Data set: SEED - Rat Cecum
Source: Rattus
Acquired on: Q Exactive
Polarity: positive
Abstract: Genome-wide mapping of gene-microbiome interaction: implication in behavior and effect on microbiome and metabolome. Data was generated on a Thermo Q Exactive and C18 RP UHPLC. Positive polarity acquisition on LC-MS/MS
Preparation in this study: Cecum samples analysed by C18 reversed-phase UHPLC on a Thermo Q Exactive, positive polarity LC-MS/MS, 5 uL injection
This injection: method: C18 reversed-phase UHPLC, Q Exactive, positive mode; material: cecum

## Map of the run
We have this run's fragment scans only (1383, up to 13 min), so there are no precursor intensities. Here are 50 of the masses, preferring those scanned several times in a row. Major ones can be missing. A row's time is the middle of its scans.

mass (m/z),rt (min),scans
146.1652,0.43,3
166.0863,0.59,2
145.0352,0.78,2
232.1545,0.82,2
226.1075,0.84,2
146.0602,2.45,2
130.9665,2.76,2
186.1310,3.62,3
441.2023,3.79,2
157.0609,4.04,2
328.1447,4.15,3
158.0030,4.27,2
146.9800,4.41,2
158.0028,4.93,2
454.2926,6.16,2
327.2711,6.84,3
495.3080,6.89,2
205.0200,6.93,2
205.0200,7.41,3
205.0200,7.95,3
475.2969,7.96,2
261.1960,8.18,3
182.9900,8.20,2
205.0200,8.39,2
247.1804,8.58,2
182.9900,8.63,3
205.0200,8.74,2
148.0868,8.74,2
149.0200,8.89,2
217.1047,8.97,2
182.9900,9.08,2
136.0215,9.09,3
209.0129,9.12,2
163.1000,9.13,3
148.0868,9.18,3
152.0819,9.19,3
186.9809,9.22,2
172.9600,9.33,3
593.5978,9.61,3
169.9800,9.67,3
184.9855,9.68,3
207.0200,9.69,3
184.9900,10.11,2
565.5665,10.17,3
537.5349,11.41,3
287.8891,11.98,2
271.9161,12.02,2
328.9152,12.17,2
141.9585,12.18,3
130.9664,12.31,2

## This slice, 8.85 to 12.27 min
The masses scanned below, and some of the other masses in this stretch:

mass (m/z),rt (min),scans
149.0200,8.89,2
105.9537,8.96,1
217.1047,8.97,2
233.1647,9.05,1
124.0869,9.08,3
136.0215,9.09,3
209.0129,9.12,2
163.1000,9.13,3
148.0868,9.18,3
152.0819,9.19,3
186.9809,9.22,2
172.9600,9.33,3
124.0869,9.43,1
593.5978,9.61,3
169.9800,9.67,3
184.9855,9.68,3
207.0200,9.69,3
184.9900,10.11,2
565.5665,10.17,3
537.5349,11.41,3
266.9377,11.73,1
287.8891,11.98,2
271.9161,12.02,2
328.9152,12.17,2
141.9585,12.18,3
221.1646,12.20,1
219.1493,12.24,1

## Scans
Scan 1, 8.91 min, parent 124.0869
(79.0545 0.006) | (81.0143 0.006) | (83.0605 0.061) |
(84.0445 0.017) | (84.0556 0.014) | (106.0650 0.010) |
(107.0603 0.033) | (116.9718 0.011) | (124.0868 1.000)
The ion is C6H10N3+.
Peak assignments: 83.0605 = C4H7N2+ loss of C2H3N | 84.0556 = C3H6N3+ loss of C3H4 | 107.0603 = C6H7N2+ loss of NH3 | 124.0868 = C6H10N3+ precursor

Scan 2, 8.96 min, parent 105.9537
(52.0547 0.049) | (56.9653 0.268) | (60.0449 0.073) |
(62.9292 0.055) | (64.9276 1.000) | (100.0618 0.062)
Reads as inorganic or metal-containing ion.

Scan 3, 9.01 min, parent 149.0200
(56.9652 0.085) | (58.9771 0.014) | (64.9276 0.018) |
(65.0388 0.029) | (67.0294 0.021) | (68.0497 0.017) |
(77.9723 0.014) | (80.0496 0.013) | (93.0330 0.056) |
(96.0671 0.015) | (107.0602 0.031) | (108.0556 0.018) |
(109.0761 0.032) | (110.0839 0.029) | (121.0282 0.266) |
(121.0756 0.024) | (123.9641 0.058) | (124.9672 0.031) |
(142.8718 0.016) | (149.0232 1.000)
Fragments with one fitting formula: 65.0388 C5H5+. No confident formula. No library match.

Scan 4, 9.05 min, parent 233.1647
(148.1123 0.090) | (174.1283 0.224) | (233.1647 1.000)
C14H21N2O+; most likely C14H20N2O as [M+H]+. No structure assigned.
Peak assignments: 148.1123 = C10H14N+ loss of C4H7NO | 174.1283 = C12H16N+ loss of C2H5NO | 233.1647 = C14H21N2O+ precursor

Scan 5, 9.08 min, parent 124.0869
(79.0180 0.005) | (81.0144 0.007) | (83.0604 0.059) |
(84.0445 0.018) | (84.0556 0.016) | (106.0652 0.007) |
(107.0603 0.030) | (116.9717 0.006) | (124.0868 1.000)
The ion is C6H10N3+. Likely class: Diazines.
Peak assignments: 83.0604 = C4H7N2+ loss of C2H3N | 84.0556 = C3H6N3+ loss of C3H4 | 107.0603 = C6H7N2+ loss of NH3 | 124.0868 = C6H10N3+ precursor

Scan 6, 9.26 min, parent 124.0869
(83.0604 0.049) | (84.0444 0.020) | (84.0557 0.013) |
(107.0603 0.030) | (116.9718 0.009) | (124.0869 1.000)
The ion is C6H10N3+. Likely class: Diazines.
Peak assignments: 83.0604 = C4H7N2+ loss of C2H3N | 84.0557 = C3H6N3+ loss of C3H4 | 107.0603 = C6H7N2+ loss of NH3 | 124.0869 = C6H10N3+ precursor

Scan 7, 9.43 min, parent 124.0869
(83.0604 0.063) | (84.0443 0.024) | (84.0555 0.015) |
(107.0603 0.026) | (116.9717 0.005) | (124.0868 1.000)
The ion is C6H10N3+. Likely class: Diazines.
Peak assignments: 83.0604 = C4H7N2+ loss of C2H3N | 84.0555 = C3H6N3+ loss of C3H4 | 107.0603 = C6H7N2+ loss of NH3 | 124.0868 = C6H10N3+ precursor

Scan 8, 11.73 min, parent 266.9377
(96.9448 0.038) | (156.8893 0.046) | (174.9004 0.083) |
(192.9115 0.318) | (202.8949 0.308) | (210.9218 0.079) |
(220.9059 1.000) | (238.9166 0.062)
Reads as inorganic or metal-containing ion.

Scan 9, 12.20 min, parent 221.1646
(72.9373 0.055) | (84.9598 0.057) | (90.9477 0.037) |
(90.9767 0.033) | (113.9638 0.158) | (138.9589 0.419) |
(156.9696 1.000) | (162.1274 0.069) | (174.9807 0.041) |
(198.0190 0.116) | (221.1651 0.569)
Reads as inorganic or metal-containing ion.

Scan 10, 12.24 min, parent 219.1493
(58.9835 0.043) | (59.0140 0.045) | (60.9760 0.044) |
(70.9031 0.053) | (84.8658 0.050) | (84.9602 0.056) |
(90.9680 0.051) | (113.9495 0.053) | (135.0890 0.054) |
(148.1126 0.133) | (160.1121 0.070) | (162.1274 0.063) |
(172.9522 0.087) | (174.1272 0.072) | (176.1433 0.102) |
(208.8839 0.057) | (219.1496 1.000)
C13H19N2O+; most likely C13H18N2O as [M+H]+. No structure assigned.

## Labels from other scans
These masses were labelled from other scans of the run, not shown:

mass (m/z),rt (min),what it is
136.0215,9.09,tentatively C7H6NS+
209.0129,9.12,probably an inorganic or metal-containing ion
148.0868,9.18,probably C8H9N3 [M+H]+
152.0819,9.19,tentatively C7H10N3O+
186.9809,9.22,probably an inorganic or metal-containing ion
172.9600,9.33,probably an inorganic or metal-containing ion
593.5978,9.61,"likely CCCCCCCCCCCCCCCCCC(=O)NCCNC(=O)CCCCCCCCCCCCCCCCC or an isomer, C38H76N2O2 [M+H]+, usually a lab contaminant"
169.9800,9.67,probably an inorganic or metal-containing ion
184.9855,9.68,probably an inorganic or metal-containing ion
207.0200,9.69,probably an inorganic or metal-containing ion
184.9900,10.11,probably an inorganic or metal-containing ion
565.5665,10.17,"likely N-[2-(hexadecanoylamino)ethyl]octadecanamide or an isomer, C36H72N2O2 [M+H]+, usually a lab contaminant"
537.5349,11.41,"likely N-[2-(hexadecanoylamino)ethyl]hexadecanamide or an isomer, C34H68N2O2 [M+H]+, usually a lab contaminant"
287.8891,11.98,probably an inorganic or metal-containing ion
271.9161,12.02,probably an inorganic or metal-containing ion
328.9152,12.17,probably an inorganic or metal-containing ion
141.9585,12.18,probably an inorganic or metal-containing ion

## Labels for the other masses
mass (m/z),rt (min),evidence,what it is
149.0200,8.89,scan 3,unassigned
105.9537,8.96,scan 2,probably an inorganic or metal-containing ion
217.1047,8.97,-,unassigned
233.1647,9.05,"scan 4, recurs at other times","probably C14H20N2O [M+H]+ (perhaps background, or a peak's tail)"
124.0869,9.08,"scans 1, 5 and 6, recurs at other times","C6H10N3+ (perhaps background, or a peak's tail)"
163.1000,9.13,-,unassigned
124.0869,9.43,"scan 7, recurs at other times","C6H10N3+ (perhaps background, or a peak's tail)"
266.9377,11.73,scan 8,probably an inorganic or metal-containing ion
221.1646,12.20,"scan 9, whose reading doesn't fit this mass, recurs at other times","unassigned (perhaps background, or a peak's tail)"
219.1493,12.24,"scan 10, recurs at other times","probably C13H18N2O [M+H]+ (perhaps background, or a peak's tail)"